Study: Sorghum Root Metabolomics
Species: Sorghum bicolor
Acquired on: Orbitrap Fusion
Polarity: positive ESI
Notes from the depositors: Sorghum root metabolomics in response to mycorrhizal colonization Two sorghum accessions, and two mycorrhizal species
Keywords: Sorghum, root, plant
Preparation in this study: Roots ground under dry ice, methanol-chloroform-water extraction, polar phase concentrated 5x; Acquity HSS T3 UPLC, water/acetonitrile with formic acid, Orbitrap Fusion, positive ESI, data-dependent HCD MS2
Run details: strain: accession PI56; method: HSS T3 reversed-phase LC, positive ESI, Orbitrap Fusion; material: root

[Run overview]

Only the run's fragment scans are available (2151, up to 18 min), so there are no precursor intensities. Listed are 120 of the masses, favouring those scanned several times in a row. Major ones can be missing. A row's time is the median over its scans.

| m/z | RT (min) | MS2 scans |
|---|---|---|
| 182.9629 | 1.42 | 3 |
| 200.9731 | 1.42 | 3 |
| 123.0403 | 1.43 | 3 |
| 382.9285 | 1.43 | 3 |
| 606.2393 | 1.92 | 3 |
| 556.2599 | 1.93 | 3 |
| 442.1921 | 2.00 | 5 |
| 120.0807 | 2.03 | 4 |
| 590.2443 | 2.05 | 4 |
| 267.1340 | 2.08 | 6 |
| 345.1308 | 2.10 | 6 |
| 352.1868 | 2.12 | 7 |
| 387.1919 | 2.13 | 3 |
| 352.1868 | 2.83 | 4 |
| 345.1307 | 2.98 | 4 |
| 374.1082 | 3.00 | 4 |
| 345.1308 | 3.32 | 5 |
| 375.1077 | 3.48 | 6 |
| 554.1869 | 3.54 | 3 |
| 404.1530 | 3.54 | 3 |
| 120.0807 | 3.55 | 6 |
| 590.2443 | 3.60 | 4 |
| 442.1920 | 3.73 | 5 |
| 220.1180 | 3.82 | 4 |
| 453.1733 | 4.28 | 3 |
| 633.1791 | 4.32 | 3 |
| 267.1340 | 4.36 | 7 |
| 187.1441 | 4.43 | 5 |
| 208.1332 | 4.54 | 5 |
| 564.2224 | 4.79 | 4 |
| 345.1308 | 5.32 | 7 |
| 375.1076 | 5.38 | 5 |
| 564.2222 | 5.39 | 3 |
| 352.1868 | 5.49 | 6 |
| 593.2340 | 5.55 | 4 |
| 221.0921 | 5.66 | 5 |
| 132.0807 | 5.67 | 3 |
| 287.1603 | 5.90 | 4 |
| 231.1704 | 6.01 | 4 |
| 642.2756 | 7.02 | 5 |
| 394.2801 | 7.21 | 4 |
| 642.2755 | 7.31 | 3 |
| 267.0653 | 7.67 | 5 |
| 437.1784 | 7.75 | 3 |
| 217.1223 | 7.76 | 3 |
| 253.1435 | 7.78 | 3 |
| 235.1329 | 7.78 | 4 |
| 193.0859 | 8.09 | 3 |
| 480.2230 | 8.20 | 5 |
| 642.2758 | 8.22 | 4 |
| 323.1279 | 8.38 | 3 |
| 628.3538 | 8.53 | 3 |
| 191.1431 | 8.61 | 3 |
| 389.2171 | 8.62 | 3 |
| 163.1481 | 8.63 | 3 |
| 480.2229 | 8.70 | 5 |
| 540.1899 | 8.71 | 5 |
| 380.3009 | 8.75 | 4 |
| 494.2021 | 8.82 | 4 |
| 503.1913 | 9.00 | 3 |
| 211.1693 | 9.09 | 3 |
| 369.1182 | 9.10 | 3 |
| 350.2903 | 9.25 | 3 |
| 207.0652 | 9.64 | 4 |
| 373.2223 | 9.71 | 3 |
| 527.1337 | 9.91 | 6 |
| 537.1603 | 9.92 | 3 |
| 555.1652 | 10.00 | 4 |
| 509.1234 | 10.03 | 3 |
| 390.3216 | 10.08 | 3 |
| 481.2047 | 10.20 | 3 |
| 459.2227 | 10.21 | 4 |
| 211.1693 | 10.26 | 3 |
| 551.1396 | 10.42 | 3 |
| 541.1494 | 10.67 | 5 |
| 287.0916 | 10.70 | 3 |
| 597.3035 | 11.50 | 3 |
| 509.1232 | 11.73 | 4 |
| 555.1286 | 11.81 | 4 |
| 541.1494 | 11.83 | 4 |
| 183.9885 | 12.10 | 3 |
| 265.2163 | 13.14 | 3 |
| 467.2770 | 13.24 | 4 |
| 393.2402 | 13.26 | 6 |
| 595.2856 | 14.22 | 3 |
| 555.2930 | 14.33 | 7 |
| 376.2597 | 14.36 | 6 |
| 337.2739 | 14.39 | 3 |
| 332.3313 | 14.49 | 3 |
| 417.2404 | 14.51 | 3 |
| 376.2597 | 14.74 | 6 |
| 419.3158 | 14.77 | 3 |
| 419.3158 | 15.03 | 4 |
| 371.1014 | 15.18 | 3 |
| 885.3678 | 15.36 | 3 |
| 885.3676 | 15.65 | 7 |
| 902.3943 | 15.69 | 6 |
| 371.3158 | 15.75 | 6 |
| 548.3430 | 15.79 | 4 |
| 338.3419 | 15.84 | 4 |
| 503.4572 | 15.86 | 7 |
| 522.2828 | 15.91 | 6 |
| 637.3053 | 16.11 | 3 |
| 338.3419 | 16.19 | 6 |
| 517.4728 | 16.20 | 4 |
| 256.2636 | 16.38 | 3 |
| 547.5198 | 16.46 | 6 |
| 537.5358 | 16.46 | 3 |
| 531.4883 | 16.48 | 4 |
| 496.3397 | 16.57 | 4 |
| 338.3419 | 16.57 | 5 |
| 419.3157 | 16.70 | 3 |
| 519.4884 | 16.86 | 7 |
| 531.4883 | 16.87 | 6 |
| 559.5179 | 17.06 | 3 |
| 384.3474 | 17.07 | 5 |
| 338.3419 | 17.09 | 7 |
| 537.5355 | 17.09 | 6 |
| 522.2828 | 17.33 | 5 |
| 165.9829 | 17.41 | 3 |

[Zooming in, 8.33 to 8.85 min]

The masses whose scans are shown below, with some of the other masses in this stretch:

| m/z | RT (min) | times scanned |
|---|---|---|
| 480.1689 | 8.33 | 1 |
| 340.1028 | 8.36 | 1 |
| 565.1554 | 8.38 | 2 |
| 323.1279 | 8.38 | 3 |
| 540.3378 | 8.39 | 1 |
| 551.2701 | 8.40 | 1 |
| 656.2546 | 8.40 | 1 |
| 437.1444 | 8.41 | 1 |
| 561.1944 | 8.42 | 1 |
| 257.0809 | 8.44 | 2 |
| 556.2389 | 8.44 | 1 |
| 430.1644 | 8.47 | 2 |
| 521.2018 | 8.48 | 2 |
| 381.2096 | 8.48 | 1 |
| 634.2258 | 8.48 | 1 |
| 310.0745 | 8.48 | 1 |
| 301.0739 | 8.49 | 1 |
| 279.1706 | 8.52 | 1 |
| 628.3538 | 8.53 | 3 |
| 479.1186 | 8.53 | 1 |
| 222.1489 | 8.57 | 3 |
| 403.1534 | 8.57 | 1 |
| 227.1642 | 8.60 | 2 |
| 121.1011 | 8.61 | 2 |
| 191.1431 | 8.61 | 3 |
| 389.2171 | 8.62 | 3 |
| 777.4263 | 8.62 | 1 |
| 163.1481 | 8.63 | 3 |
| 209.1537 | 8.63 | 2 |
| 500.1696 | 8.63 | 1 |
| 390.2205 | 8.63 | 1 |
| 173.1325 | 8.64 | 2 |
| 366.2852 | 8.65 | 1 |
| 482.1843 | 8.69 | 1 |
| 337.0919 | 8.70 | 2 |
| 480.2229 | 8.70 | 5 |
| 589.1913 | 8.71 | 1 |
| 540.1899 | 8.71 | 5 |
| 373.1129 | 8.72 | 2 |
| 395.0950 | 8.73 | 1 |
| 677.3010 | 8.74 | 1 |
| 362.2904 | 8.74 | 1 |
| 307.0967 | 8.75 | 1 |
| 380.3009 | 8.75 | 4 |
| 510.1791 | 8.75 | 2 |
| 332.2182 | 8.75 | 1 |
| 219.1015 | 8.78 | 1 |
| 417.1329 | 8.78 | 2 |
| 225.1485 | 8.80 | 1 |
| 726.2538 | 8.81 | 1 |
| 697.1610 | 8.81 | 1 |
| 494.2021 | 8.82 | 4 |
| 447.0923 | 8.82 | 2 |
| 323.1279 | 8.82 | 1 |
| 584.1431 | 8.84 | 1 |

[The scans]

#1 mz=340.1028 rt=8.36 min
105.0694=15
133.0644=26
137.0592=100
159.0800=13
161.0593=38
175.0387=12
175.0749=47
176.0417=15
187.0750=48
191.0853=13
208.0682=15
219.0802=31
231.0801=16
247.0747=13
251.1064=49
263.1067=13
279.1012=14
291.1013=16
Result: Ion formula C15H18NO8+; adduct and structure open.
Peaks: 105.0694 = C8H9+ | 133.0644 = C9H9O+ | 137.0592 = C8H9O2+ | 159.0800 = C11H11O+ | 161.0593 = C10H9O2+ | 175.0387 = C10H7O3+ | 175.0749 = C11H11O2+ | 187.0750 = C12H11O2+

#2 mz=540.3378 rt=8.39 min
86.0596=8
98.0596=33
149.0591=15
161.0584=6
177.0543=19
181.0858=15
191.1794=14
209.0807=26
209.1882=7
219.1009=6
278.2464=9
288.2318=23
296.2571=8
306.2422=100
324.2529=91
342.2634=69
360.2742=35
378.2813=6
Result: Best ion formula, uncertain: C25H50NO11+.
Peaks: 86.0596 = C4H8NO+ | 98.0596 = C5H8NO+ | 149.0591 = C9H9O2+ | 161.0584 = C10H9O2+ | 177.0543 = C10H9O3+ | 181.0858 = C10H13O3+ | 191.1794 = C14H23+ | 209.0807 = C11H13O4+ | 219.1009 = C13H15O3+ | 278.2464 = C18H32NO+ | 288.2318 = C19H30NO+ | 296.2571 = C18H34NO2+ | 342.2634 = C19H36NO4+ | 360.2742 = C19H38NO5+

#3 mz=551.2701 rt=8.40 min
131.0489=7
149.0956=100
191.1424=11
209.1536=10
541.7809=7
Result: Likely formula C25H42O13 ([M+H]+, ion C25H43O13+). This scan alone may not settle the call.
Peaks: 131.0489 = C9H7O+ | 149.0956 = C10H13O+ | 191.1424 = C13H19O+ | 209.1536 = C13H21O2+

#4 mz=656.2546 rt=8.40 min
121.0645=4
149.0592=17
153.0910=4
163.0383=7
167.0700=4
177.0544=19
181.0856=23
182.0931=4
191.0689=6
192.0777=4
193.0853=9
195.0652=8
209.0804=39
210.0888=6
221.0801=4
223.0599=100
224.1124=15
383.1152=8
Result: Best ion formula, uncertain: C30H42NO15+.
Peaks: 149.0592 = C9H9O2+ | 163.0383 = C9H7O3+ | 177.0544 = C10H9O3+ | 181.0856 = C10H13O3+ | 191.0689 = C11H11O3+ | 193.0853 = C11H13O3+ | 195.0652 = C10H11O4+ | 209.0804 = C11H13O4+ | 221.0801 = C12H13O4+ | 223.0599 = C11H11O5+ | 224.1124 = C8H18NO6+

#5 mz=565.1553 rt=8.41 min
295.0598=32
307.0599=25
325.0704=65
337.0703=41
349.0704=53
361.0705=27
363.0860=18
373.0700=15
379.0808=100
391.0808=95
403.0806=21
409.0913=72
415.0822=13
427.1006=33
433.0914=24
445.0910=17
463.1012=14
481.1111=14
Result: Ion formula C26H29O14+; adduct and structure open. Some main peaks are unassigned, so the spectrum may be mixed.

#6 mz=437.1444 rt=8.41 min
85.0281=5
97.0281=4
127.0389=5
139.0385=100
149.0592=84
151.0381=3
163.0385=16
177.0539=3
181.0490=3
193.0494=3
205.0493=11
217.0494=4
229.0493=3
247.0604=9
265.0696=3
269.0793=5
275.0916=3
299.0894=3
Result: [M+H]+ of C21H24O10; a weak lead is OCC1OC(Oc2cc(O)c3c(c2)OC(c2ccc(O)cc2)C(O)C3)C(O)C(O)C1O or something close to it. Likely class: Flavonoids.
Peaks: 85.0281 = C4H5O2+ | 127.0389 = C6H7O3+ | 139.0385 = C7H7O3+ | 149.0592 = C9H9O2+ | 163.0385 = C9H7O3+ | 205.0493 = C11H9O4+ | 269.0793 = C16H13O4+

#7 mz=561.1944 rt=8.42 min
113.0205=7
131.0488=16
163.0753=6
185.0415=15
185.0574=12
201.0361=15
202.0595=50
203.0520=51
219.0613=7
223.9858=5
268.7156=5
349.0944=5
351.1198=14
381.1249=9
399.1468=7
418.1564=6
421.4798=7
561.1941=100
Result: Likely formula C26H34O12 ([M+Na]+, ion C26H34NaO12+).
Chance of each structure for C26H34O12 [M+Na]+: COc1ccc(C(OC2OC(CO)C(O)C(O)C2O)C(CO)Oc2ccc(C=CCO)cc2OC)cc1O (9%) | COc1cc(C(OC2OC(CO)C(O)C(O)C2O)C(CO)Oc2ccc(C=CCO)cc2OC)ccc1O (8%) | other (83%)
Peaks: 113.0205 = C3H6NaO3+ | 131.0488 = C9H7O+ | 163.0753 = C10H11O2+ | 185.0415 = C6H10NaO5+ | 185.0574 = C10H10NaO2+ | 201.0361 = C6H10NaO6+ | 202.0595 = C10H11NaO3+• | 203.0520 = C6H12NaO6+ | 219.0613 = C10H12NaO4+ | 351.1198 = C19H20NaO5+ | 561.1941 = C26H34NaO12+ precursor

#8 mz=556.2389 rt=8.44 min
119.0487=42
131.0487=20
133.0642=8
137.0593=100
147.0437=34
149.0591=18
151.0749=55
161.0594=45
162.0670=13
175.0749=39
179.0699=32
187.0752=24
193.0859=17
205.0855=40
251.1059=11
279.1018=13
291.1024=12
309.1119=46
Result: Appears at about the same time as scan 7, and the two masses fit one molecule, C26H34O12, as [M+Na]+ there and [M+NH4]+ here. [M+NH4]+ of C26H34O12; a weak lead is COc1cc(C(OC2OC(CO)C(O)C(O)C2O)C(CO)Oc2ccc(C=CCO)cc2OC)ccc1O or something close to it.
Peaks: 119.0487 = C8H7O+ | 131.0487 = C9H7O+ | 133.0642 = C9H9O+ | 137.0593 = C8H9O2+ | 147.0437 = C9H7O2+ | 149.0591 = C9H9O2+ | 151.0749 = C9H11O2+ | 161.0594 = C10H9O2+ | 162.0670 = C10H10O2+• | 175.0749 = C11H11O2+ | 179.0699 = C10H11O3+ | 187.0752 = C12H11O2+ | 193.0859 = C11H13O3+ | 205.0855 = C12H13O3+ | 251.1059 = C17H15O2+ | 291.1024 = C22H13N+•

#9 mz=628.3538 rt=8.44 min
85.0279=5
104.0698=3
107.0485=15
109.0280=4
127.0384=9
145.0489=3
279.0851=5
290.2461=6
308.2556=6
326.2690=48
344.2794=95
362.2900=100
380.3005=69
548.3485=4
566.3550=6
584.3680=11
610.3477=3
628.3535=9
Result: Best ion formula, uncertain: C28H54NO14+.

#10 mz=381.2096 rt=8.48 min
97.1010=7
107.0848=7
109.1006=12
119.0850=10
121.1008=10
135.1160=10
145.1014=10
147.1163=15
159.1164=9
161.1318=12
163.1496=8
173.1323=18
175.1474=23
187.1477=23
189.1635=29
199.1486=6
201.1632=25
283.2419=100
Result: Best ion formula, uncertain: C21H33O4S+. Likely class: Steroids and steroid derivatives.
Peaks: 97.1010 = C7H13+ | 107.0848 = C8H11+ | 109.1006 = C8H13+ | 119.0850 = C9H11+ | 121.1008 = C9H13+ | 135.1160 = C10H15+ | 145.1014 = C11H13+ | 147.1163 = C11H15+ | 159.1164 = C12H15+ | 161.1318 = C12H17+ | 173.1323 = C13H17+ | 175.1474 = C13H19+ | 187.1477 = C14H19+ | 189.1635 = C14H21+ | 201.1632 = C15H21+ | 283.2419 = C21H31+

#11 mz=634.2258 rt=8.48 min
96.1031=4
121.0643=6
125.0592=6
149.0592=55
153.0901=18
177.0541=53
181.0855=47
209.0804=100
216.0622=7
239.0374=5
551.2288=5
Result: Fragments with one fitting formula: 125.0592 C7H9O2+, 121.0643 C8H9O+.

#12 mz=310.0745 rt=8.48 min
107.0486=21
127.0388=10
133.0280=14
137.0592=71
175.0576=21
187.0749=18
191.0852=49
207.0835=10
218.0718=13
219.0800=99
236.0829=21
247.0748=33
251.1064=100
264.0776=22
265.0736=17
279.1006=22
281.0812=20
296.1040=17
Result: Probably not a sample metabolite as such: calcium adduct ion, CaC16H16NO3+.

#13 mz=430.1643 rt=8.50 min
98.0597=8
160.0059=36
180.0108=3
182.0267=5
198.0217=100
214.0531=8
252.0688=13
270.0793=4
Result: Fragments with one fitting formula: 98.0597 C5H8NO+. Ranked ion formulas (unconfirmed): C18H28N3O7S+ 0.36.

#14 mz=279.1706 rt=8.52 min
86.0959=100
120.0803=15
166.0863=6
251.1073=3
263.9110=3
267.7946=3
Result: [M+H]+ of C15H22N2O3; a weak lead is H-Leu-Phe-OH, CC(C)CC(N)C(=O)NC(Cc1ccccc1)C(=O)O or something close to it. Likely class: Carboxylic acids and derivatives.
Peaks: 86.0959 = C5H12N+ | 120.0803 = C8H10N+ | 166.0863 = C9H12NO2+

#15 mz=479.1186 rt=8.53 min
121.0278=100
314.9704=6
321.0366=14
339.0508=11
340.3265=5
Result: Best ion formula, uncertain: C22H23O12+.
Peaks: 121.0278 = C7H5O2+

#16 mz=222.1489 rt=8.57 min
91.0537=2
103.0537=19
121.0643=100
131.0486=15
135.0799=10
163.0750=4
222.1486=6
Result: Likely [(2S)-1-methoxy-1-oxo-3-phenylpropan-2-yl]-trimethylazanium, COC(=O)C(Cc1ccccc1)[N+](C)(C)C (C13H20NO2, [M]+).
Chance of each structure for C13H20NO2 [M]+: [(2S)-1-methoxy-1-oxo-3-phenylpropan-2-yl]-trimethylazanium, COC(=O)C(Cc1ccccc1)[N+](C)(C)C (72%) | other (28%)
Peaks: 103.0537 = C8H7+ | 121.0643 = C8H9O+ | 135.0799 = C9H11O+ | 222.1486 = C13H20NO2+ precursor

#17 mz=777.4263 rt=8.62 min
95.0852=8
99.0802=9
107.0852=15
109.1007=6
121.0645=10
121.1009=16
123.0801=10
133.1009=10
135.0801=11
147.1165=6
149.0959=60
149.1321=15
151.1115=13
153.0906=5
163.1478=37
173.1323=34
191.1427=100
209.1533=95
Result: Fragments with one fitting formula: 173.1323 C13H17+, 163.1478 C12H19+, 153.0906 C9H13O2+, 151.1115 C10H15O+, 149.1321 C11H17+, 149.0959 C10H13O+, 147.1165 C11H15+, 135.0801 C9H11O+, 133.1009 C10H13+, 123.0801 C8H11O+, 121.1009 C9H13+, 121.0645 C8H9O+, 109.1007 C8H13+, 107.0852 C8H11+, 99.0802 C6H11O+, 95.0852 C7H11+.

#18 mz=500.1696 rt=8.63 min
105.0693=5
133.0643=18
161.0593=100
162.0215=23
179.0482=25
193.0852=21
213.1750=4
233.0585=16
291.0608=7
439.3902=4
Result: [M+H]+ of C21H29N3O9S; a weak lead is S-sinapylglutathione, COc1cc(C=CCSCC(NC(=O)CCC(N)C(=O)O)C(=O)NCC(=O)O)cc(OC)c1O or something close to it. Likely class: Carboxylic acids and derivatives.
Chance of each structure for C21H29N3O9S [M+H]+: S-sinapylglutathione, COc1cc(C=CCSCC(NC(=O)CCC(N)C(=O)O)C(=O)NCC(=O)O)cc(OC)c1O (43%) | sinapyl-glutathione, COc1cc(C=CCNC(CCC(=O)NC(CS)C(=O)NCC(=O)O)C(=O)O)cc(OC)c1O (6%) | other (51%)
Peaks: 105.0693 = C8H9+ | 133.0643 = C9H9O+ | 161.0593 = C10H9O2+ | 162.0215 = C5H8NO3S+ | 193.0852 = C11H13O3+

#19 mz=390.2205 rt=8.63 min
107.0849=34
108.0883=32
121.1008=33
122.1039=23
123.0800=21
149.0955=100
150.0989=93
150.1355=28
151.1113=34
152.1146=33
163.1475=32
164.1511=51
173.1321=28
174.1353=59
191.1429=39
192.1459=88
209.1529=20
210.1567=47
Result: Best ion formula, uncertain: C19H33O8+. The selected precursor is its M+1 isotope peak.

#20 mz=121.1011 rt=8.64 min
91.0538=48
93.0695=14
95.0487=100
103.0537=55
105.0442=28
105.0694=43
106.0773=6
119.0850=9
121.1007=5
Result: Ion formula C9H13+; adduct and structure open. Some main peaks are unassigned, so the spectrum may be mixed.

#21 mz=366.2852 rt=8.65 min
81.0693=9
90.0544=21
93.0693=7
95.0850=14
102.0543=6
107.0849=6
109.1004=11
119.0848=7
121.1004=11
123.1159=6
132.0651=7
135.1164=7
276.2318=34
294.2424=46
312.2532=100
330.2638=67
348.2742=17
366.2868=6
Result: Likely formula C18H39NO6 ([M+H]+, ion C18H40NO6+).

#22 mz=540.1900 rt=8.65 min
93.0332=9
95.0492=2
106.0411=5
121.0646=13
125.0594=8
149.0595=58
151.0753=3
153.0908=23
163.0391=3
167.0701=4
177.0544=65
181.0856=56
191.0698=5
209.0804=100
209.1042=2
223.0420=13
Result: Fragments with one fitting formula: 153.0908 C9H13O2+, 125.0594 C7H9O2+, 121.0646 C8H9O+, 93.0332 C6H5O+. Ranked ion formulas (unconfirmed): C25H34NO10S+ 0.37; C19H35NNaO15+ 0.13.

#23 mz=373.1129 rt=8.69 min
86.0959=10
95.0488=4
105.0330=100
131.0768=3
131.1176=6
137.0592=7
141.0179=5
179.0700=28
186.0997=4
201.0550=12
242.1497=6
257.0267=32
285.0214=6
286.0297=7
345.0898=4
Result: Likely O=C(OCC(O)COC1OC(C(=O)O)C(O)C(O)C1O)c1ccccc1 or a close isomer (C16H20O10, [M+H]+). Likely class: Organooxygen compounds.
Chance of each structure for C16H20O10 [M+H]+: O=C(OCC(O)COC1OC(C(=O)O)C(O)C(O)C1O)c1ccccc1 (37%) | O=C(OCC(CO)OC1OC(C(=O)O)C(O)C(O)C1O)c1ccccc1 (in silico) (6%) | other (57%)
Peaks: 105.0330 = C7H5O+ | 137.0592 = C8H9O2+ | 141.0179 = C6H5O4+ | 179.0700 = C10H11O3+

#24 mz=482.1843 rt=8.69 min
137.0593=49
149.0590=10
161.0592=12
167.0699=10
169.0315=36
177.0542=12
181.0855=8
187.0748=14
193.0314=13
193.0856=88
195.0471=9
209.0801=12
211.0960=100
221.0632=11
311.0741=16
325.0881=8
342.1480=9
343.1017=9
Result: Fragments with one fitting formula: 167.0699 C9H11O3+, 137.0593 C8H9O2+.

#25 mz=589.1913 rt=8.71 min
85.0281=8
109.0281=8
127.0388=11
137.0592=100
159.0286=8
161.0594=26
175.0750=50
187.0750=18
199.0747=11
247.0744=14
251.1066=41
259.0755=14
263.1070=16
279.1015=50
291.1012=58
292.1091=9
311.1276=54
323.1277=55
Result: Ion formula C29H33O13+; adduct and structure open.
Peaks: 85.0281 = C4H5O2+ | 109.0281 = C6H5O2+ | 127.0388 = C6H7O3+ | 137.0592 = C8H9O2+ | 159.0286 = C6H7O5+ | 161.0594 = C10H9O2+ | 175.0750 = C11H11O2+ | 187.0750 = C12H11O2+ | 199.0747 = C13H11O2+ | 247.0744 = C17H11O2+ | 251.1066 = C17H15O2+ | 279.1015 = C18H15O3+ | 291.1012 = C19H15O3+ | 311.1276 = C19H19O4+

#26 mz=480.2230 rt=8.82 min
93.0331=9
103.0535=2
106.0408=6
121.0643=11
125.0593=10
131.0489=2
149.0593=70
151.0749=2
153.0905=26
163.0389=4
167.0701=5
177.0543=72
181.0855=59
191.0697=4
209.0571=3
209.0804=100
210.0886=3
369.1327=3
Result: Likely formula C24H30O9 ([M+NH4]+, ion C24H34NO9+).
Peaks: 93.0331 = C6H5O+ | 121.0643 = C8H9O+ | 125.0593 = C7H9O2+ | 149.0593 = C9H9O2+ | 153.0905 = C9H13O2+ | 167.0701 = C9H11O3+ | 177.0543 = C10H9O3+ | 181.0855 = C10H13O3+ | 209.0804 = C11H13O4+

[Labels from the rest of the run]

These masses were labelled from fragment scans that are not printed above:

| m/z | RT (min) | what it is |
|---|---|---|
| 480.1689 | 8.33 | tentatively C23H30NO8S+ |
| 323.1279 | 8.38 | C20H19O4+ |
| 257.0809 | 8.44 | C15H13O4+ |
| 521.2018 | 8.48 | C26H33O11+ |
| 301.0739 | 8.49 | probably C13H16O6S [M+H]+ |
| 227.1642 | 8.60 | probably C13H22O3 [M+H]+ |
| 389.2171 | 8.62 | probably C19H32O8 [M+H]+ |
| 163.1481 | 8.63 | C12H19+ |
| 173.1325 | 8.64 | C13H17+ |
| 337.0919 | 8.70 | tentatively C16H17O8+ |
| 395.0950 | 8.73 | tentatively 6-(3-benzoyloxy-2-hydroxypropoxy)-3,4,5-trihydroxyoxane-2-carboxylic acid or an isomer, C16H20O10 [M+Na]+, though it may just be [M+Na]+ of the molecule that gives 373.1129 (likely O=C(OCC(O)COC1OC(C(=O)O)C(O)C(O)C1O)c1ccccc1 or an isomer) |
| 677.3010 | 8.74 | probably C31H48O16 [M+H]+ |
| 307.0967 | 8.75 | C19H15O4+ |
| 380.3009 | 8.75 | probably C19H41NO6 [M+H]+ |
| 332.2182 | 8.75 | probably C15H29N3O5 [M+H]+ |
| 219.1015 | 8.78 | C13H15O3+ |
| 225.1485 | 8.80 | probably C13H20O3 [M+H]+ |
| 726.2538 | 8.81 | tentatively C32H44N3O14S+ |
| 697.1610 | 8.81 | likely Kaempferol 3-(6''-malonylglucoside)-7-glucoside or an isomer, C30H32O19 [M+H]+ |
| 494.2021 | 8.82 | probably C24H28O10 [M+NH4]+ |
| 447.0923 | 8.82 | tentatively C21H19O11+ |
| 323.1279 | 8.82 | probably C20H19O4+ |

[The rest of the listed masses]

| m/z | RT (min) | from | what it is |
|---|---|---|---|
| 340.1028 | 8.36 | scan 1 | C15H18NO8+ |
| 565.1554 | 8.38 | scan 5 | probably C26H29O14+ (the spectrum may be mixed) |
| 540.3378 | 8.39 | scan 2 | tentatively C25H50NO11+ |
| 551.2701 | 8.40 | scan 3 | probably C25H42O13 [M+H]+ |
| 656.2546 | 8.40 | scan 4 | tentatively C30H42NO15+ |
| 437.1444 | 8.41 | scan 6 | tentatively OCC1OC(Oc2cc(O)c3c(c2)OC(c2ccc(O)cc2)C(O)C3)C(O)C(O)C1O or an isomer, C21H24O10 [M+H]+ |
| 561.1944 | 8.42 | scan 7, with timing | probably [M+Na]+ of the molecule that gives 556.2389 (C26H34O12) |
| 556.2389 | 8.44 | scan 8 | tentatively COc1cc(C(OC2OC(CO)C(O)C(O)C2O)C(CO)Oc2ccc(C=CCO)cc2OC)ccc1O or an isomer, C26H34O12 [M+NH4]+ |
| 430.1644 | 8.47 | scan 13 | unknown |
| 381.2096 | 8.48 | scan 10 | tentatively C21H33O4S+ |
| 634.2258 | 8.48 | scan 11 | unknown |
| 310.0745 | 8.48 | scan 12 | probably a calcium adduct ion |
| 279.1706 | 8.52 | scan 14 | tentatively H-Leu-Phe-OH or an isomer, C15H22N2O3 [M+H]+ |
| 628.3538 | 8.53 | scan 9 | tentatively C28H54NO14+ |
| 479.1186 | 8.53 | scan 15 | tentatively C22H23O12+ |
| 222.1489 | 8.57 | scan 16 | likely [(2S)-1-methoxy-1-oxo-3-phenylpropan-2-yl]-trimethylazanium, C13H20NO2 [M]+ |
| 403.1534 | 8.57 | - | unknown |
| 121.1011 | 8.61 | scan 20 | probably C9H13+ (the spectrum may be mixed) |
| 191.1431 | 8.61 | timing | probably [M+H-2H2O]+ of the molecule that gives 227.1642 (C13H22O3) |
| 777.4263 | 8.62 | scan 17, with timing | probably [2M+H]+ of the molecule that gives 389.2171 (C19H32O8) |
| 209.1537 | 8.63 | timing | probably [M+H-H2O]+ of the molecule that gives 227.1642 (C13H22O3) |
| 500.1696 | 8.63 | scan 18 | tentatively S-sinapylglutathione or an isomer, C21H29N3O9S [M+H]+ |
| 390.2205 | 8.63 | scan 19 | perhaps an isotope peak of C19H33O8+ |
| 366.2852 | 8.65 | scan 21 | probably C18H39NO6 [M+H]+ |
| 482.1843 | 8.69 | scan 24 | unknown |
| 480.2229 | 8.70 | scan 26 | probably C24H30O9 [M+NH4]+ |
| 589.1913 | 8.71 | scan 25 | C29H33O13+ |
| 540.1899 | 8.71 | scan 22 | unknown |
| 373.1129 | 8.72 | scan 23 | likely O=C(OCC(O)COC1OC(C(=O)O)C(O)C(O)C1O)c1ccccc1 or an isomer, C16H20O10 [M+H]+ |
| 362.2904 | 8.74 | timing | probably [M+H-H2O]+ of the molecule that gives 380.3009 (C19H41NO6) |
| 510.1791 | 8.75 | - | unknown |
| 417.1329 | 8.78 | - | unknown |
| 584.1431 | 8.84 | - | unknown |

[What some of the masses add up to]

- At 8.44 min, 2 masses probably come from one molecule, tentatively COc1cc(C(OC2OC(CO)C(O)C(O)C2O)C(CO)Oc2ccc(C=CCO)cc2OC)ccc1O or an isomer (C26H34O12): 556.2389 [M+NH4]+ and 561.1944 [M+Na]+.
- At 8.60 min, 3 masses probably come from one molecule, C13H22O3: 227.1642 [M+H]+, 209.1537 [M+H-H2O]+ and 191.1431 [M+H-2H2O]+.
- At 8.62 min, 2 masses probably come from one molecule, C19H32O8: 389.2171 [M+H]+ and 777.4263 [2M+H]+.
- At 8.75 min, 2 masses probably come from one molecule, C19H41NO6: 380.3009 [M+H]+ and 362.2904 [M+H-H2O]+.